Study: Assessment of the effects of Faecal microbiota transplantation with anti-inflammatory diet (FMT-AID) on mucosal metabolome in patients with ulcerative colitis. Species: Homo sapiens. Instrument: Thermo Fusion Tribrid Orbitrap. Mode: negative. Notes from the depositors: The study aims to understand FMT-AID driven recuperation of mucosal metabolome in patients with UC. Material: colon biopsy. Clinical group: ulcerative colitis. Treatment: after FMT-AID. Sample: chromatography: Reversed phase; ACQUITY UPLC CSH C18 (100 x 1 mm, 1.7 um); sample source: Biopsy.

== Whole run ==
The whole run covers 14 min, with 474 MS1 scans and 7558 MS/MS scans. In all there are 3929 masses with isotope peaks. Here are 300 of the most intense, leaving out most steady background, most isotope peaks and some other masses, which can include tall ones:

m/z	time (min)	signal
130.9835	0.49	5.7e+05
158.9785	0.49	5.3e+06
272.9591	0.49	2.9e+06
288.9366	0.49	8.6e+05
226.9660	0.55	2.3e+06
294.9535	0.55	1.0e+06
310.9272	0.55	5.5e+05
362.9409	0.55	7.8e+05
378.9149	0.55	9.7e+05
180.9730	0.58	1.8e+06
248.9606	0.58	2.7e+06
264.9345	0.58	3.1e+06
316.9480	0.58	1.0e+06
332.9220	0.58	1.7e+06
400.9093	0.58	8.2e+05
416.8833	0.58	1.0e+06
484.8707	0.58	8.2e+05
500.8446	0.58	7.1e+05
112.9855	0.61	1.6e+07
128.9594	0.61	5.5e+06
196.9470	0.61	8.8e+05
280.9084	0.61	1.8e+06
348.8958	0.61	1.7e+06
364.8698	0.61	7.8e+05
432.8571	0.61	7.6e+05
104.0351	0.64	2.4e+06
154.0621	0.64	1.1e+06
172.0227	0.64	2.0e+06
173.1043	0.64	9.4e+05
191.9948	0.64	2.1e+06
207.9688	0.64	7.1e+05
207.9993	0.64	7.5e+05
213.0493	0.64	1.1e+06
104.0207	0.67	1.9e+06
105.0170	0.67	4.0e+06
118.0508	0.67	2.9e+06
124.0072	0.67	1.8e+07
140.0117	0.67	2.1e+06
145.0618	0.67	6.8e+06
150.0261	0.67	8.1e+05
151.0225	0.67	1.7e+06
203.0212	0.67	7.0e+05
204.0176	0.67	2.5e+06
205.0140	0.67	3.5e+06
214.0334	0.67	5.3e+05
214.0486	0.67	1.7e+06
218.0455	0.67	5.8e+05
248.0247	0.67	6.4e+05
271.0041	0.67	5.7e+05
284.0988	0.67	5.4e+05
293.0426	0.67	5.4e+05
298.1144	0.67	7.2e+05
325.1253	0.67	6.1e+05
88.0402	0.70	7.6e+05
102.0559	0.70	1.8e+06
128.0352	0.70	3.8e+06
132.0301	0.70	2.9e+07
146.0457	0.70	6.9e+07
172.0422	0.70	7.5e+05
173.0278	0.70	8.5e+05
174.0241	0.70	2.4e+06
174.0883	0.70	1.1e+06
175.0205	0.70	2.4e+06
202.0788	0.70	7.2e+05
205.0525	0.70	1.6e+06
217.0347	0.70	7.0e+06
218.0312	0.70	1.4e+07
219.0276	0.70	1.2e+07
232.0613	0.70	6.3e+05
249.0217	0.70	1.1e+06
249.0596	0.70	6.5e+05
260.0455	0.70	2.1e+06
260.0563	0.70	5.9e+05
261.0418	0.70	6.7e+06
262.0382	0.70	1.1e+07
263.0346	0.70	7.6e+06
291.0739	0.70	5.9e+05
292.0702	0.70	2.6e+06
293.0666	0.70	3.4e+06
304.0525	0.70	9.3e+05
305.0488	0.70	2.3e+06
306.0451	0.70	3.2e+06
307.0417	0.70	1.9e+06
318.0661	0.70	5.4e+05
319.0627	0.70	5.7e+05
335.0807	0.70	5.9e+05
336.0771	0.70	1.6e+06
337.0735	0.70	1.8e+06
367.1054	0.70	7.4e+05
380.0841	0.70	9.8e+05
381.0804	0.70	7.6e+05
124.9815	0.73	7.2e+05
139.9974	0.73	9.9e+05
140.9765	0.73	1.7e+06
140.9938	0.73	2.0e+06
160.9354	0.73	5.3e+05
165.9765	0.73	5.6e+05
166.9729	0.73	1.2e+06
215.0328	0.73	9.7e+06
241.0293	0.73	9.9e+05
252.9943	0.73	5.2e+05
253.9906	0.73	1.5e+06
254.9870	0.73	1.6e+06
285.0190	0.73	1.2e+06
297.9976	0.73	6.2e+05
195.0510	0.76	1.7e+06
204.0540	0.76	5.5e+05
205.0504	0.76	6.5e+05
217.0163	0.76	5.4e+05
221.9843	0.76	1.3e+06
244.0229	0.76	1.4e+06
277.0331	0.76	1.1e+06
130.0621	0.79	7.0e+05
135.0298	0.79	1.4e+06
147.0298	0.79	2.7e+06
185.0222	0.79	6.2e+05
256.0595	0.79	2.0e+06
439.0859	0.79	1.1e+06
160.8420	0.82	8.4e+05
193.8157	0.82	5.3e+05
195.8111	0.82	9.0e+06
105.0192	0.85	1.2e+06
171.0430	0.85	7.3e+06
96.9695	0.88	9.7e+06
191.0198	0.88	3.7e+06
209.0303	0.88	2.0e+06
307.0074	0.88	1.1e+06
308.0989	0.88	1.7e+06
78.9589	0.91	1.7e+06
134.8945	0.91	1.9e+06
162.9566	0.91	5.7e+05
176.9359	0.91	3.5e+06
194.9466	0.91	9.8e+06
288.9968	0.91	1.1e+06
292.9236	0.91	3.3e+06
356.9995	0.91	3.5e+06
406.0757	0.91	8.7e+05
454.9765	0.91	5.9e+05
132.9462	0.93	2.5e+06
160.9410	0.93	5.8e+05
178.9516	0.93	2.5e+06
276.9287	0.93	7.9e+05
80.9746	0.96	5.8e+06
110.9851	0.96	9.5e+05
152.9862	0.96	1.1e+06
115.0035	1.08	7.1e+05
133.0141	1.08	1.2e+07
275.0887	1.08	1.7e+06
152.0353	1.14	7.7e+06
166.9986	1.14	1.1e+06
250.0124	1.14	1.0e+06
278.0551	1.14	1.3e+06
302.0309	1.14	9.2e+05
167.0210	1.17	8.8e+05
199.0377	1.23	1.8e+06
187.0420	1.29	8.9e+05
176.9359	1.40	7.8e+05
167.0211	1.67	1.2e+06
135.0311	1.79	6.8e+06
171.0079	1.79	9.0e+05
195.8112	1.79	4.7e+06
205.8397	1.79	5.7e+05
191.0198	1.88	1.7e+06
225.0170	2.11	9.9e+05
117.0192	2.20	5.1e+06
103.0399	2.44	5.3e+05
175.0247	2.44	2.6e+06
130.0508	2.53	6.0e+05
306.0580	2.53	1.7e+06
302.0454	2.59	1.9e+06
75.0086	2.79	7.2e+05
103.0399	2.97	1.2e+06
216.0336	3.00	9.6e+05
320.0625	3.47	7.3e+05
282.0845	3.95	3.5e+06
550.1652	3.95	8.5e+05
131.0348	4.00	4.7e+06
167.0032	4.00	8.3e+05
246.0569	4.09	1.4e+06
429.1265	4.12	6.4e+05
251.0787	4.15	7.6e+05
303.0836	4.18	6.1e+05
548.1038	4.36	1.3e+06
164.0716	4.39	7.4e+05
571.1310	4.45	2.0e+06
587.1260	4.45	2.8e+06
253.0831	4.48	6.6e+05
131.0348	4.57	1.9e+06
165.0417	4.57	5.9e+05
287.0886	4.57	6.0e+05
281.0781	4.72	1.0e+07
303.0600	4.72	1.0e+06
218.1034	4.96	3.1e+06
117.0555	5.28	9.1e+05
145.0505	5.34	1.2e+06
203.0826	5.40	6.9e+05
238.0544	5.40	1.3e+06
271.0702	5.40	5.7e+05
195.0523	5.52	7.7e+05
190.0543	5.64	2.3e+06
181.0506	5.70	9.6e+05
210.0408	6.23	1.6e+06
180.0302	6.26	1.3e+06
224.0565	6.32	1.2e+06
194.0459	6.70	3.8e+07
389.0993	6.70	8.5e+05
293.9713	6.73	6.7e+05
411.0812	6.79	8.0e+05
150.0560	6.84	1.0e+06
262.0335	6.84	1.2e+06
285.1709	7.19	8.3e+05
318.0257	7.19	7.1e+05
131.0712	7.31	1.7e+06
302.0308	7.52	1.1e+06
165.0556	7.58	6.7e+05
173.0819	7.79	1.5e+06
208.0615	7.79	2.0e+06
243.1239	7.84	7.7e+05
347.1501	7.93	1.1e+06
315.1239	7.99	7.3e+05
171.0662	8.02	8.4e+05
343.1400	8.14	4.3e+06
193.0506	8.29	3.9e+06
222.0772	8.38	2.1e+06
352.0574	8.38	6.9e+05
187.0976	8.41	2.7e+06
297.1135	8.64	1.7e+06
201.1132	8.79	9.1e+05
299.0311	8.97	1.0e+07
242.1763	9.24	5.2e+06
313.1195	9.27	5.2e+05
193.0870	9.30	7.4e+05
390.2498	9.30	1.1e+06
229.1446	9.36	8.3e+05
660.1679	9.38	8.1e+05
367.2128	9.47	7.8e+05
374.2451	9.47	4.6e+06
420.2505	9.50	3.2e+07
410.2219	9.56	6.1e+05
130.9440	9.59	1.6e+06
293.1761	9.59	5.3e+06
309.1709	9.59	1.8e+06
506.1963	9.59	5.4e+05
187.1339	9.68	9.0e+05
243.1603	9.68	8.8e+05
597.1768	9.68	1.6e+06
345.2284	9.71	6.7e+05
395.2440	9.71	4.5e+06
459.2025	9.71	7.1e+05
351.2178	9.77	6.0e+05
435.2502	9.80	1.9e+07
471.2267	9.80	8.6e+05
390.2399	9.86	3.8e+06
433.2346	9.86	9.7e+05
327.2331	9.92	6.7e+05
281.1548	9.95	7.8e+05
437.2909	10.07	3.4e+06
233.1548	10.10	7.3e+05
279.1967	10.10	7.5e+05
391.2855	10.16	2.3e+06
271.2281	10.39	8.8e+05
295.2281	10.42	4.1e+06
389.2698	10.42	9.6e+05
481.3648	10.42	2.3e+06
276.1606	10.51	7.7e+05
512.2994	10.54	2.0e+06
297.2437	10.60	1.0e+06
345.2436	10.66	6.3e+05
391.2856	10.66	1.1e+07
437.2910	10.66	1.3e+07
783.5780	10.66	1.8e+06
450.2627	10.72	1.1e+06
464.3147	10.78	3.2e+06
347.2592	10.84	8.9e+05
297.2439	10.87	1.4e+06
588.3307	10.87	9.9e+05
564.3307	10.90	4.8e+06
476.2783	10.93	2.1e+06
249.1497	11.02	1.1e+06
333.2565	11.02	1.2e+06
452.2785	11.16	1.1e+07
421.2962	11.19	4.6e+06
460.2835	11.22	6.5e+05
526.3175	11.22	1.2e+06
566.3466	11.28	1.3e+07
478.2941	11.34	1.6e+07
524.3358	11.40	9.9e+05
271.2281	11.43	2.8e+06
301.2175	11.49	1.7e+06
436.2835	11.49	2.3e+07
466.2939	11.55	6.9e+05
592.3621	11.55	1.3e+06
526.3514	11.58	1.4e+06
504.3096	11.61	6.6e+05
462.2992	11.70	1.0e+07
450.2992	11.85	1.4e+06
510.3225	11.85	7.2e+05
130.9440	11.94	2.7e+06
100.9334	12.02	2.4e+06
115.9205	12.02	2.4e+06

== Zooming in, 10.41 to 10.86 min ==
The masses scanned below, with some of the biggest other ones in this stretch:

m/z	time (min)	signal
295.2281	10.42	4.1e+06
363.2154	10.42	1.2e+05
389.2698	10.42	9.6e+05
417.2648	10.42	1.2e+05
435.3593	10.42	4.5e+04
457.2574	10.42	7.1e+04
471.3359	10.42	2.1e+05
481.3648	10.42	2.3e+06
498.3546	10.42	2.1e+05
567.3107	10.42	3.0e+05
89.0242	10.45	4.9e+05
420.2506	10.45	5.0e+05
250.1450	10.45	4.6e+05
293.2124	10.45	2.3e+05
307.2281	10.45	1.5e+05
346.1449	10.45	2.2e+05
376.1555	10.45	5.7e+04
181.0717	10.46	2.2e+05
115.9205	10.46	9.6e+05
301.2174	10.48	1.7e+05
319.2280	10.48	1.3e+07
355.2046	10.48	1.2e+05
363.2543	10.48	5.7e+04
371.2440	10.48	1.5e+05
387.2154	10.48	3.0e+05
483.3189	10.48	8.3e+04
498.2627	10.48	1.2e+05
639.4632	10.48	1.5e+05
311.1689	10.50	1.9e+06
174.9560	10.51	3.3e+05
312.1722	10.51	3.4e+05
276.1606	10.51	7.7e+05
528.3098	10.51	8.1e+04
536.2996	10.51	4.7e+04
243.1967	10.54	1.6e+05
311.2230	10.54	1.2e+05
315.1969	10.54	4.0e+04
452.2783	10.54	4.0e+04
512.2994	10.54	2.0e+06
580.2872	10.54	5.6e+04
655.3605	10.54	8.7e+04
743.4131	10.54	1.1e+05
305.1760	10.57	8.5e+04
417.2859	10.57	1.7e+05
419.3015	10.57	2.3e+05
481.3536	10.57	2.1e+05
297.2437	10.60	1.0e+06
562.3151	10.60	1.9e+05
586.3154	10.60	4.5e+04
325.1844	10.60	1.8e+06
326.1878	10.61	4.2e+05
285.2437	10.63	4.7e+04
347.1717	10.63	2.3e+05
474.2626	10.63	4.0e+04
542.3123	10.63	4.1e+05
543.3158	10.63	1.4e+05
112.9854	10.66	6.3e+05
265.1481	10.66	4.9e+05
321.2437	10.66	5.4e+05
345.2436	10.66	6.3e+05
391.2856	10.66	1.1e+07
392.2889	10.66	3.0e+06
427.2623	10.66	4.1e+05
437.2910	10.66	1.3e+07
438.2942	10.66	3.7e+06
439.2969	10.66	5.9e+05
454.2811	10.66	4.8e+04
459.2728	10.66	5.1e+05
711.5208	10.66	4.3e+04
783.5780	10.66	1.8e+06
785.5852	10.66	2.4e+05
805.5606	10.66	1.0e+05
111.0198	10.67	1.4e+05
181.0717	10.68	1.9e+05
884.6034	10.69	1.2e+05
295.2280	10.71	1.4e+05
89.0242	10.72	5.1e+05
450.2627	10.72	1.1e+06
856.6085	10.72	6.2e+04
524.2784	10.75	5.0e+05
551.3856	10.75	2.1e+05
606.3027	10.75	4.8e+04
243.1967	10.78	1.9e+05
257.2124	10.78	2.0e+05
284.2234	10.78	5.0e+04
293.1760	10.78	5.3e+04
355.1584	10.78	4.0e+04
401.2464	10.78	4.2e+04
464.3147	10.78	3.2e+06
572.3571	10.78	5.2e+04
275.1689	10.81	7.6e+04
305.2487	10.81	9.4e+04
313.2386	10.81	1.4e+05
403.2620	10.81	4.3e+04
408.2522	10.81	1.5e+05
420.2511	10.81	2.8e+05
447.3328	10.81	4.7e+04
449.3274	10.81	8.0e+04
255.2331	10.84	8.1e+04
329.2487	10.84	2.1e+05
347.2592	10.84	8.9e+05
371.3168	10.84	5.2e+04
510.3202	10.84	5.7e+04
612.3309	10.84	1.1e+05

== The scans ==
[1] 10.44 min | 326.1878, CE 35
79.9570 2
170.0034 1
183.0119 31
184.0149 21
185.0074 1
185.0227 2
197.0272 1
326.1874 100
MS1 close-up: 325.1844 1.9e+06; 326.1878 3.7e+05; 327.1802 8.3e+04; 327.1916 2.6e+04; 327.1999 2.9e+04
[M-H]- of C18H30O3S; a weak lead is 4-dodecan-6-ylbenzenesulfonic acid, CCCCCCC(CCCCC)c1ccc(S(=O)(=O)O)cc1 or something close to it. What was isolated is the M+1 isotope of that ion.

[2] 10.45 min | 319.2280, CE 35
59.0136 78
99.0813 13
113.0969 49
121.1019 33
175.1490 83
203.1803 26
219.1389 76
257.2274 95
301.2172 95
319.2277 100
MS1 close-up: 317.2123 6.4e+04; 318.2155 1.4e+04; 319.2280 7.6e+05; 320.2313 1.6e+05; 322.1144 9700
[M-H]- of FA 20:4;O, C20H32O3; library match, given at the level the spectrum supports. Only the carbons, unsaturation and extra oxygens of the chain are known.
Peak assignments: m/z 319.2277 C20H31O3- (precursor); m/z 301.2172 C20H29O2-; m/z 257.2274 C19H29-; m/z 219.1389 C14H19O2-; m/z 203.1803 C15H23-; m/z 175.1490 C13H19-; m/z 121.1019 C9H13-; m/z 113.0969 C7H13O-; m/z 99.0813 C6H11O-; m/z 59.0136 C2H3O2-

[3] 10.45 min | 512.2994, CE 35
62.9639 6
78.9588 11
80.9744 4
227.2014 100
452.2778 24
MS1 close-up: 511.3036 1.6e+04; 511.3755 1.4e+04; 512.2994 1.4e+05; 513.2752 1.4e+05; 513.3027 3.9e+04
LPC 14:0, C22H46NO7P, [M+HCOO]-; lysophosphatidylcholine by its class-specific fragments. Branching and the place of the chain on the backbone are not determined.
Peak assignments: m/z 452.2778 C21H43NO7P-; m/z 227.2014 C14H27O2-; m/z 78.9588 O3P-

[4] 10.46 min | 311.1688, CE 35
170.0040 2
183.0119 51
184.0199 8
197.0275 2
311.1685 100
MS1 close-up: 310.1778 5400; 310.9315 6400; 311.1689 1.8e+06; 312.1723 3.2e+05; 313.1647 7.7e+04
Composition C17H27O3S-; not identified further. Class: Benzene and substituted derivatives.
Peak assignments: m/z 311.1685 C17H27O3S- (precursor); m/z 184.0199 C8H8O3S-•; m/z 183.0119 C8H7O3S-

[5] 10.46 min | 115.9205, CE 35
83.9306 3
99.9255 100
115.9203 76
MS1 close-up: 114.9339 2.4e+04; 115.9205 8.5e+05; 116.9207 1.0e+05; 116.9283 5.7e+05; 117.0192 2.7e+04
Reads as inorganic or metal-containing ion. This scan alone may not settle the call.

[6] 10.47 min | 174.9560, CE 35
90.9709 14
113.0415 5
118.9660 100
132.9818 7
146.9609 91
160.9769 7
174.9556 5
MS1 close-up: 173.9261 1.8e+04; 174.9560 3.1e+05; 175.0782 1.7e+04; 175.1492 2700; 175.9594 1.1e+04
Reads as calcium adduct ion (CaC3H3O6-).

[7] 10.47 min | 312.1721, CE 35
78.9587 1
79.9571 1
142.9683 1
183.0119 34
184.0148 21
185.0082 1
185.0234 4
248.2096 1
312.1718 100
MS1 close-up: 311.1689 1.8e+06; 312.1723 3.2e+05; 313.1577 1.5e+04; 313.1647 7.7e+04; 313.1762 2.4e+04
Ion C17H27O3S-, likely [M-H]- of C17H28O3S; structure open. What was isolated is the M+1 isotope of that ion.

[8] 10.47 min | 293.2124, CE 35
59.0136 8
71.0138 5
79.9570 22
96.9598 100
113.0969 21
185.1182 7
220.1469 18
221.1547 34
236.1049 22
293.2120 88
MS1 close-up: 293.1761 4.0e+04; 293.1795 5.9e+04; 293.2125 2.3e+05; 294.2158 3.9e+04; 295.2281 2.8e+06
Composition C18H29O3-; not identified further. This scan alone may not settle the call.

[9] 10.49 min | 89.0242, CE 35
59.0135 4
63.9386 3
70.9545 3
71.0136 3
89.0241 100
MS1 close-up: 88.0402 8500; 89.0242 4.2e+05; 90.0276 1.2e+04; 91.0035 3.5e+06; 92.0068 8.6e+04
Ion C3H5O3-, likely [M-H]- of C3H6O3; structure open.
Structure candidates for C3H6O3 [M-H]-, most likely first: Glyceraldehyde, O=CC(O)CO: 36%; something else: 64%
Peak assignments: m/z 89.0241 C3H5O3- (precursor); m/z 71.0136 C3H3O2-; m/z 59.0135 C2H3O2-

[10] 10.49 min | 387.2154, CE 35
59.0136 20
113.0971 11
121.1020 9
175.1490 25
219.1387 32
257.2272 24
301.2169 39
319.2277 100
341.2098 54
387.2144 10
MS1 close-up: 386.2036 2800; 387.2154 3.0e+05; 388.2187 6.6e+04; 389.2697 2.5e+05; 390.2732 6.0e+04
Elutes with scan 2, and together they fit one molecule, C20H32O3, as [M-H]- there and [M-H+HCOONa]- here. That would make the ion C21H32NaO5-.
Peak assignments: m/z 387.2144 C21H32NaO5- (precursor); m/z 341.2098 C20H30NaO3-; m/z 319.2277 C20H31O3-; m/z 301.2169 C20H29O2-; m/z 257.2272 C19H29-; m/z 219.1387 C14H19O2-; m/z 175.1490 C13H19-; m/z 121.1020 C9H13-; m/z 113.0971 C7H13O-; m/z 59.0136 C2H3O2-

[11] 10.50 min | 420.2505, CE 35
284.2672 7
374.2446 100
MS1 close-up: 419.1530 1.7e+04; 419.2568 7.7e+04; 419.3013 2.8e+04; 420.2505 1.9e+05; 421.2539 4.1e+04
Ion formula probably C22H34N3O5-.
Peak assignments: m/z 374.2446 C21H32N3O3-

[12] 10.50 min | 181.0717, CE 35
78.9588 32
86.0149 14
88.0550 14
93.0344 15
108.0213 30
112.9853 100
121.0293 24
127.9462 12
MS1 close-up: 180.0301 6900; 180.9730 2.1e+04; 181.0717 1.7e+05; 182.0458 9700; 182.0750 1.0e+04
Ion formula probably C6H13O6-. Much of the strong signal is not assigned to this ion.

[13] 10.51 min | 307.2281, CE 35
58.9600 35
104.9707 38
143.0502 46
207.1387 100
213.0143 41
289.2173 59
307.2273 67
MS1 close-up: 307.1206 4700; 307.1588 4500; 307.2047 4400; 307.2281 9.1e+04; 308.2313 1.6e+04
Composition C19H31O3-; not identified further.
Peak assignments: m/z 307.2273 C19H31O3- (precursor); m/z 289.2173 C19H29O2-; m/z 207.1387 C13H19O2-; m/z 143.0502 C10H7O-

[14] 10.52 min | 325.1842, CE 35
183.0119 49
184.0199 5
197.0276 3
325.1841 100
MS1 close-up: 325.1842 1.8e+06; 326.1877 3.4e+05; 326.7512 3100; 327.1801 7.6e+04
[M-H]- of C18H30O3S; a weak lead is 4-dodecan-6-ylbenzenesulfonic acid, CCCCCCC(CCCCC)c1ccc(S(=O)(=O)O)cc1 or something close to it.
Peak assignments: m/z 325.1841 C18H29O3S- (precursor); m/z 197.0276 C9H9O3S-; m/z 184.0199 C8H8O3S-•; m/z 183.0119 C8H7O3S-

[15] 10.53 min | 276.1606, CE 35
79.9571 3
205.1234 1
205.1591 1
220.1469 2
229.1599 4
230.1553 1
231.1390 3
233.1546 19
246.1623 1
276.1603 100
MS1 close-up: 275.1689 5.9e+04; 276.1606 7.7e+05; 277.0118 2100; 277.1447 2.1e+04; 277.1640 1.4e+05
Composition C16H22NO3-; not identified further.
Peak assignments: m/z 276.1603 C16H22NO3- (precursor); m/z 233.1546 C15H21O2-; m/z 231.1390 C15H19O2-; m/z 230.1553 C15H20NO-; m/z 220.1469 C14H20O2-•; m/z 205.1591 C14H21O-; m/z 205.1234 C13H17O2-

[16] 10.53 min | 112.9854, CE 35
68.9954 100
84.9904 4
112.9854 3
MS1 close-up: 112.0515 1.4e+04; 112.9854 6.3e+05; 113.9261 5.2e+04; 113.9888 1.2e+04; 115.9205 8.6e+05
Ion formula probably C2F3O2-.
Structure candidates for C2HF3O2 [M-H]-, most likely first: Trifluoroacetic acid, O=C(O)C(F)(F)F: 49%; something else: 51%
Peak assignments: m/z 112.9854 C2F3O2- (precursor); m/z 84.9904 CF3O-; m/z 68.9954 CF3-

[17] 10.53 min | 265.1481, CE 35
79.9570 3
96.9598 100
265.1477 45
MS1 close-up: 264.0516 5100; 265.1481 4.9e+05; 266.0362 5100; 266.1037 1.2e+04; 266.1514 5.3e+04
Likely Dodecyl sulfate, CCCCCCCCCCCCOS(=O)(=O)O or a close isomer (C12H26O4S, [M-H]-).
Peak assignments: m/z 265.1477 C12H25O4S- (precursor); m/z 96.9598 HO4S-

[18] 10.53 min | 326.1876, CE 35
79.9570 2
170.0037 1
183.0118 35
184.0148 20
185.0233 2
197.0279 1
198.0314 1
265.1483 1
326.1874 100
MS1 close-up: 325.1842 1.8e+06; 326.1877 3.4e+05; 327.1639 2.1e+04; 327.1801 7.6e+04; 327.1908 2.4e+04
[M-H]- of C18H30O3S; a weak lead is 4-dodecan-6-ylbenzenesulfonic acid, CCCCCCC(CCCCC)c1ccc(S(=O)(=O)O)cc1 or something close to it. What was isolated is the M+1 isotope of that ion.

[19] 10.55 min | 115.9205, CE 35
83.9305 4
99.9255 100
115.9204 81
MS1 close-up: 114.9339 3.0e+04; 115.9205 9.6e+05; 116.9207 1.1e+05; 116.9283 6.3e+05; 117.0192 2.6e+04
Reads as inorganic or metal-containing ion.

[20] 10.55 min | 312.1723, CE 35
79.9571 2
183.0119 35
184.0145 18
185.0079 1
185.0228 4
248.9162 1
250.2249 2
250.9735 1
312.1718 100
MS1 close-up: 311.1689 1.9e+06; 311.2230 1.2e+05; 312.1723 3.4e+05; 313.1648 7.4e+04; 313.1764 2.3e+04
Ion C17H27O3S-, likely [M-H]- of C17H28O3S; structure open. Class: Benzene and substituted derivatives. What was isolated is the M+1 isotope of that ion.

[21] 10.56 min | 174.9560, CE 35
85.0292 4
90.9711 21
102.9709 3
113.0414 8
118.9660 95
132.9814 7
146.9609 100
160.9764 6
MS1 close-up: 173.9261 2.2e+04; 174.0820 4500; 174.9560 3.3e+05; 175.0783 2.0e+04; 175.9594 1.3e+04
Reads as calcium adduct ion (CaC3H3O6-).

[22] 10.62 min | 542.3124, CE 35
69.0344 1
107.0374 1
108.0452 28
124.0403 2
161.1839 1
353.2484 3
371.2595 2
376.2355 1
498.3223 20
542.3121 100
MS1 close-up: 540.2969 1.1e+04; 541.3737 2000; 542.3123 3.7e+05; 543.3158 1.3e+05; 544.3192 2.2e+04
Ion C31H44NO7-, likely [M-H]- of C31H45NO7; structure open.
Structure candidates for C31H45NO7 [M-H]-, most likely first: CC(CCC(=O)O)C1CCC2C3C(O)CC4CC(Nc5c(O)cccc5C(=O)O)CCC4(C)C3CC(O)C12C: 26%; CC(CCC(=O)Nc1ccc(O)c(C(=O)O)c1)C1CCC2C3C(O)CC4CC(O)CCC4(C)C3CC(O)C12C (in silico): 5%; something else: 69%
Peak assignments: m/z 542.3121 C31H44NO7- (precursor); m/z 498.3223 C30H44NO5-; m/z 371.2595 C24H35O3-; m/z 353.2484 C24H33O2-; m/z 124.0403 C6H6NO2-; m/z 108.0452 C6H6NO-

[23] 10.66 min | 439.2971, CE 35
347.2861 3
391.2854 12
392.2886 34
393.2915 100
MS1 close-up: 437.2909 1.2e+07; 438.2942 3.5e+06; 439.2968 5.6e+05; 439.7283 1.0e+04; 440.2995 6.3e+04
Ion formula probably C25H41O6-. What was isolated is the M+2 isotope of that ion.

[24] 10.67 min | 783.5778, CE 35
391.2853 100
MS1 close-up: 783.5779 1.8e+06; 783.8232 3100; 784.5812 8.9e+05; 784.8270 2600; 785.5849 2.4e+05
Composition C48H79O8-; not identified further.
Peak assignments: m/z 391.2853 C24H39O4-

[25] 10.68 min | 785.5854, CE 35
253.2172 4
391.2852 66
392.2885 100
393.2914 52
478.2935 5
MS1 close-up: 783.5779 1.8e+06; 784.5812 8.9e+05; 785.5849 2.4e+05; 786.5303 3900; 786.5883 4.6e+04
Ion formula probably C48H79O8-. What was isolated is the M+2 isotope of that ion.

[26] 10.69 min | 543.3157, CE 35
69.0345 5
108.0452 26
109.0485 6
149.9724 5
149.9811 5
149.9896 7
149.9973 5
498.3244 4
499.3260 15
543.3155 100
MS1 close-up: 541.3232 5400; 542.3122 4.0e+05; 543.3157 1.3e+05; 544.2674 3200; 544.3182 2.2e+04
Composition C31H44NO7-; not identified further. What was isolated is the M+1 isotope of that ion.

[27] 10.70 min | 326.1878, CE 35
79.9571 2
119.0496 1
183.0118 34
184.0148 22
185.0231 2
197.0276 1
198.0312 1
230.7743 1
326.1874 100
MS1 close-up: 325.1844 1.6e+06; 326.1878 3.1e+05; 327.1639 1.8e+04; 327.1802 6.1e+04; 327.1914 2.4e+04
Ion C18H29O3S-, likely [M-H]- of C18H30O3S; structure open. Class: Benzene and substituted derivatives. What was isolated is the M+1 isotope of that ion.

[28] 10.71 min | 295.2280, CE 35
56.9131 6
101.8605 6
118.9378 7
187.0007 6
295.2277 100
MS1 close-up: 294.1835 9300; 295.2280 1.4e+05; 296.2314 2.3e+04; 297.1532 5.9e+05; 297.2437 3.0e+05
Ion formula probably C18H31O3-.

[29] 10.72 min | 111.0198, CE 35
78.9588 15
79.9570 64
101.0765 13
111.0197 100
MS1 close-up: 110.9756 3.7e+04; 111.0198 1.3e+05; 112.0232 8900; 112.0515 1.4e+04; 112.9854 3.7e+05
Reads as inorganic or metal-containing ion. This scan alone may not settle the call.

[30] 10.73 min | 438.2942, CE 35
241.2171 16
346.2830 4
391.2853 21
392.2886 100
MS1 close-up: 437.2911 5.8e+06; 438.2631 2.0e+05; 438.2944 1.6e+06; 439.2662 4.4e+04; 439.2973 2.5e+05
Composition C25H41O6-; not identified further. What was isolated is the M+1 isotope of that ion.

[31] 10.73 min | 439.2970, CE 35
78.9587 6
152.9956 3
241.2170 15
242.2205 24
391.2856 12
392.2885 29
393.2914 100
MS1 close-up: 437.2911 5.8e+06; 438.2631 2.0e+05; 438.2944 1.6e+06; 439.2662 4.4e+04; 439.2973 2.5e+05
Candidate ion formulas, none certain: C27H39N2O3- 0.66. Assuming C27H39N2O3-: peaks explained: 393.2914 C26H37N2O-, 241.2170 C15H29O2-. Precursor loses CH2O2 to 393.2914.

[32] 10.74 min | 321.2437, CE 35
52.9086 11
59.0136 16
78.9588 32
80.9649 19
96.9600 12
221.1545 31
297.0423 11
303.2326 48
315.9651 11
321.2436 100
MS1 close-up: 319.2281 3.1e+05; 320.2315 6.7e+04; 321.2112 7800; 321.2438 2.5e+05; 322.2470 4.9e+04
Ion C20H33O3-, likely [M-H]- of C20H34O3; structure open.

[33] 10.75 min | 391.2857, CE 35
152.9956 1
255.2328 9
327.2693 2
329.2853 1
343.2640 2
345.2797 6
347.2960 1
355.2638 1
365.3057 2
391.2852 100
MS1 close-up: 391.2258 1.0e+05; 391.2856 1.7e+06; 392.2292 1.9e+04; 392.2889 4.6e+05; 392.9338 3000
Composition C24H39O4-; not identified further.
Peak assignments: m/z 391.2852 C24H39O4- (precursor); m/z 355.2638 C24H35O2-; m/z 345.2797 C23H37O2-; m/z 343.2640 C23H35O2-; m/z 327.2693 C23H35O-; m/z 255.2328 C16H31O2-

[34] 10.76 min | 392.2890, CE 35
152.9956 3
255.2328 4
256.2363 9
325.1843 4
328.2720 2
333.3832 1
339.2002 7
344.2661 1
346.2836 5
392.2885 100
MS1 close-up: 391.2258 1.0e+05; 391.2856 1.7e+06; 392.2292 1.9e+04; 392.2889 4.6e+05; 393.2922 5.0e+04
Composition C24H39O4-; not identified further. What was isolated is the M+1 isotope of that ion.

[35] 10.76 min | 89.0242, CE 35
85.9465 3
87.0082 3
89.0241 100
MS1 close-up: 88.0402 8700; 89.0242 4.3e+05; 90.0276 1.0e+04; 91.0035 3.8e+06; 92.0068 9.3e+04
Composition C3H5O3-; not identified further. This scan alone may not settle the call.

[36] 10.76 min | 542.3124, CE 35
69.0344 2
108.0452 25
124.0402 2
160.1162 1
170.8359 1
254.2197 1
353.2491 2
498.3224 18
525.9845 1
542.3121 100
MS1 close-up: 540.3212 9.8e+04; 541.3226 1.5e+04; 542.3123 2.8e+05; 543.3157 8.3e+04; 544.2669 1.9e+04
Ion C31H44NO7-, likely [M-H]- of C31H45NO7; structure open.
Structure candidates for C31H45NO7 [M-H]-, most likely first: CC(CCC(=O)O)C1CCC2C3C(O)CC4CC(Nc5c(O)cccc5C(=O)O)CCC4(C)C3CC(O)C12C: 26%; CC(CCC(=O)Nc1ccc(O)c(C(=O)O)c1)C1CCC2C3C(O)CC4CC(O)CCC4(C)C3CC(O)C12C (in silico): 5%; something else: 69%
Peak assignments: m/z 542.3121 C31H44NO7- (precursor); m/z 498.3224 C30H44NO5-; m/z 124.0402 C6H6NO2-; m/z 108.0452 C6H6NO-; m/z 69.0344 C4H5O-

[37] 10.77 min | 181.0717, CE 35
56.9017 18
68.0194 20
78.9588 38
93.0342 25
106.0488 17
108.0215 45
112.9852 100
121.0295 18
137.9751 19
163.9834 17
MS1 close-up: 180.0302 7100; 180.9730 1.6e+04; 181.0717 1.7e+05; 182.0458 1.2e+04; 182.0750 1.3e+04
Composition C6H13O6-; not identified further. This scan alone may not settle the call. Much of the strong signal is not assigned to this ion.

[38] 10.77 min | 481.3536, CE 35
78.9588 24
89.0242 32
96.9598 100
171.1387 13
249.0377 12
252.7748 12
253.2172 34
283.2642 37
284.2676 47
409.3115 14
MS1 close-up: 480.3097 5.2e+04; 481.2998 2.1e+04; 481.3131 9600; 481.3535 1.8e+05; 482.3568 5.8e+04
Unassigned.

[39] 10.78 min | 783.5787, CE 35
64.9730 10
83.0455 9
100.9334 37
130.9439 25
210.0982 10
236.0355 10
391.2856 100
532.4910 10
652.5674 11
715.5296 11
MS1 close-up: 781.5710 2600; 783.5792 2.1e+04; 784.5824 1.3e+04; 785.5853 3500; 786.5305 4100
Comes out with scan 33, and together they fit one molecule, C24H40O4, as [M-H]- there and [2M-H]- here. That would make the ion C48H79O8-.
Peak assignments: m/z 715.5296 C47H71O5-; m/z 391.2856 C24H39O4-

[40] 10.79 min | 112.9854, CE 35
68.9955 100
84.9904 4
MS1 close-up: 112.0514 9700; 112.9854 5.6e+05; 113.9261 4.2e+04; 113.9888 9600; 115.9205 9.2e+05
Tentatively Trifluoroacetic acid, O=C(O)C(F)(F)F (C2HF3O2, [M-H]-).
Structure candidates for C2HF3O2 [M-H]-, most likely first: Trifluoroacetic acid, O=C(O)C(F)(F)F: 54%; something else: 46%
Peak assignments: m/z 84.9904 CF3O-; m/z 68.9955 CF3-

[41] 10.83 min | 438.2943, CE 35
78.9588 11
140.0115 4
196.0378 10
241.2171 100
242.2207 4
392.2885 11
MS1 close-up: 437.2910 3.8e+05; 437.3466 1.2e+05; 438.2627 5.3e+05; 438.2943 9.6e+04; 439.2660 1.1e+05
Composition C25H41O6-; not identified further. What was isolated is the M+1 isotope of that ion. The spectrum may be mixed.

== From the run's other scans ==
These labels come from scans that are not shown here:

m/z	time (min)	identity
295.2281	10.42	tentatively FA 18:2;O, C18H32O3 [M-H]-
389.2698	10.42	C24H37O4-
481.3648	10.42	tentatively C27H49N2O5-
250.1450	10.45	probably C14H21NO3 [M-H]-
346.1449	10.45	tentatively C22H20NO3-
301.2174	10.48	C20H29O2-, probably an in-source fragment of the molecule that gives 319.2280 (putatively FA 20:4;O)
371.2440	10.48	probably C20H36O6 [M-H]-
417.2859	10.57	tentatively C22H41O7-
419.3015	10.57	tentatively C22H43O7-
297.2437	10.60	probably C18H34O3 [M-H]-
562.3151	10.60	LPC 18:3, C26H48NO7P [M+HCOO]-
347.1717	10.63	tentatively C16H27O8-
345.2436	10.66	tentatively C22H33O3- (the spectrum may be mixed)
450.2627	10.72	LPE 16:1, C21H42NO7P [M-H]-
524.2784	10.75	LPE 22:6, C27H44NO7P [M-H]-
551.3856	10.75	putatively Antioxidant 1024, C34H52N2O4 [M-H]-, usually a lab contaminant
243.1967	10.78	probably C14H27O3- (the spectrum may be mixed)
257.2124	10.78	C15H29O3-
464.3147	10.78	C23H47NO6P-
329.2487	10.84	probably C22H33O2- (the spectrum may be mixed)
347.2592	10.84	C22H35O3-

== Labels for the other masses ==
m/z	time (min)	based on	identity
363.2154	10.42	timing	probably [M-H+HCOONa]- of the molecule that gives 295.2281 (tentatively FA 18:2;O)
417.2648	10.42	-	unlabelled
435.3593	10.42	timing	probably [M-H]- of the molecule that gives 481.3648 (tentatively C26H48N2O3)
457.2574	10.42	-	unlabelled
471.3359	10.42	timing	probably [M+Cl]- of the molecule that gives 481.3648 (tentatively C26H48N2O3)
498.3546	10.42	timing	probably [M+NO3]- of the molecule that gives 481.3648 (tentatively C26H48N2O3)
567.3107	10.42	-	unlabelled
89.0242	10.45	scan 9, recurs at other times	probably C3H6O3 [M-H]- (perhaps background, or a peak's tail)
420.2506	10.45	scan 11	tentatively C22H34N3O5-
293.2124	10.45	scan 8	probably C18H29O3-
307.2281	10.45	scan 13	C19H31O3-
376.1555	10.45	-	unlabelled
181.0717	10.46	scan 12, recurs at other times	tentatively C6H13O6- (the spectrum may be mixed) (perhaps background, or a peak's tail)
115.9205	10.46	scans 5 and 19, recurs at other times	probably an inorganic or metal-containing ion (perhaps background, or a peak's tail)
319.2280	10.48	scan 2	putatively FA 20:4;O, C20H32O3 [M-H]-
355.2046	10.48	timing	probably [M+Cl]- of the molecule that gives 319.2280 (putatively FA 20:4;O)
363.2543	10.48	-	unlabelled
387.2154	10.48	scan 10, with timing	probably [M-H+HCOONa]- of the molecule that gives 319.2280 (putatively FA 20:4;O)
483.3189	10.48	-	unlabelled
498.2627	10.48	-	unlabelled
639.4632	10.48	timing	probably [2M-H]- of the molecule that gives 319.2280 (putatively FA 20:4;O)
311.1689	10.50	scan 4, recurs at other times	C17H27O3S- (perhaps background, or a peak's tail)
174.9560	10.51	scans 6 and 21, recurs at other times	probably a calcium adduct ion (perhaps background, or a peak's tail)
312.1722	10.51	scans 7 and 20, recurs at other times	perhaps an isotope peak of C17H27O3S- (perhaps background, or a peak's tail)
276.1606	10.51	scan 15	C16H22NO3-
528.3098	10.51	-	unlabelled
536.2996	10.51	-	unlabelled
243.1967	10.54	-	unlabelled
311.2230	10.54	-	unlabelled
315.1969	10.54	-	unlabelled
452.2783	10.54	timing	probably an in-source fragment of the molecule that gives 512.2994 (LPC 14:0)
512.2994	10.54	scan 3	LPC 14:0, C22H46NO7P [M+HCOO]-
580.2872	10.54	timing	probably [M+HCOO+HCOONa]- of the molecule that gives 512.2994 (LPC 14:0)
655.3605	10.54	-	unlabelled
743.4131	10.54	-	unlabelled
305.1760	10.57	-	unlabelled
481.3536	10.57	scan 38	unlabelled
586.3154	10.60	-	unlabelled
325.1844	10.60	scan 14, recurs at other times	tentatively 4-dodecan-6-ylbenzenesulfonic acid or an isomer, C18H30O3S [M-H]-, usually a lab contaminant (perhaps background, or a peak's tail)
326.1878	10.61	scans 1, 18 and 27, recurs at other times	perhaps an isotope peak of C18H29O3S- (perhaps background, or a peak's tail)
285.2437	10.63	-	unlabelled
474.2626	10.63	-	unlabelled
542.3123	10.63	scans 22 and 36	probably C31H45NO7 [M-H]-
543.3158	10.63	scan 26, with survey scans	probably an isotope peak of 542.3123
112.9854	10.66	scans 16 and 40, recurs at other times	tentatively Trifluoroacetic acid, C2HF3O2 [M-H]-, usually a lab contaminant (perhaps background, or a peak's tail)
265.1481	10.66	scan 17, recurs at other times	likely Dodecyl sulfate or an isomer, C12H26O4S [M-H]-, usually a lab contaminant (perhaps background, or a peak's tail)
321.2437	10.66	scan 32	probably C20H34O3 [M-H]-
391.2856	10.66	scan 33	C24H39O4-, which with 437.2910, 427.2623, 454.2811, 459.2728, 783.5780 and 805.5606 fits [M-H]- of C24H40O4
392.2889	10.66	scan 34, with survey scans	probably an isotope peak of 391.2856
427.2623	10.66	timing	probably [M+Cl]- of the molecule that gives 391.2856 (C24H40O4)
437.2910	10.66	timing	probably [M+HCOO]- of the molecule that gives 391.2856 (C24H40O4)
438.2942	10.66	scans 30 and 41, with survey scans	probably an isotope peak of 437.2910
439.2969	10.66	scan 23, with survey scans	probably an isotope peak of 437.2910
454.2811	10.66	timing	probably [M+NO3]- of the molecule that gives 391.2856 (C24H40O4)
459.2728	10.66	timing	probably [M-H+HCOONa]- of the molecule that gives 391.2856 (C24H40O4)
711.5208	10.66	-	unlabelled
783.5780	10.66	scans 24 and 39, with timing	probably [2M-H]- of the molecule that gives 391.2856 (C24H40O4)
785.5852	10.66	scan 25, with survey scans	probably an isotope peak of 783.5780
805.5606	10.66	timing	probably [2M+Na-2H]- of the molecule that gives 391.2856 (C24H40O4)
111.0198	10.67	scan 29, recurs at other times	probably an inorganic or metal-containing ion (perhaps background, or a peak's tail)
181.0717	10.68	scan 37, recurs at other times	probably C6H13O6- (the spectrum may be mixed) (perhaps background, or a peak's tail)
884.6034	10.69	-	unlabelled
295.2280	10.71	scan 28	tentatively C18H31O3-
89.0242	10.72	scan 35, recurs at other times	probably C3H5O3- (perhaps background, or a peak's tail)
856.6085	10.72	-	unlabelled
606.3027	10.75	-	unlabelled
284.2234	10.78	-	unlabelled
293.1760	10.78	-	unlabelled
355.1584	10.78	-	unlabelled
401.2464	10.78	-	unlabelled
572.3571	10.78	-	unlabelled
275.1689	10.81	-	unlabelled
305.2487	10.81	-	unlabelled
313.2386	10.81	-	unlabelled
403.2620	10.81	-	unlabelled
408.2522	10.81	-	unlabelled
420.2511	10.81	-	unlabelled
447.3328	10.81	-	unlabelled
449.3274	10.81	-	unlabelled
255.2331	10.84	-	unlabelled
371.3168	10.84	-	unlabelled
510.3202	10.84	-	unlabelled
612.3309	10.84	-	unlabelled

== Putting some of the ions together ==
- At 10.42 min, 2 masses probably come from one molecule, tentatively FA 18:2;O (C18H32O3): 295.2281 [M-H]- and 363.2154 [M-H+HCOONa]-.
- At 10.42 min, 4 masses probably come from one molecule, C26H48N2O3: 481.3648 [M+HCOO]-, 435.3593 [M-H]-, 471.3359 [M+Cl]- and 498.3546 [M+NO3]-.
- At 10.48 min, 5 masses probably come from one molecule, putatively FA 20:4;O (C20H32O3): 319.2280 [M-H]-, 355.2046 [M+Cl]-, 387.2154 [M-H+HCOONa]-, 639.4632 [2M-H]- and 301.2174 fragment.
- At 10.54 min, 3 masses probably come from one molecule, LPC 14:0 (C22H46NO7P): 512.2994 [M+HCOO]-, 580.2872 [M+HCOO+HCOONa]- and 452.2783 fragment.
- At 10.66 min, 7 masses probably come from one molecule, C24H40O4: 391.2856 [M-H]-, 437.2910 [M+HCOO]-, 427.2623 [M+Cl]-, 454.2811 [M+NO3]-, 459.2728 [M-H+HCOONa]-, 783.5780 [2M-H]- and 805.5606 [2M+Na-2H]-.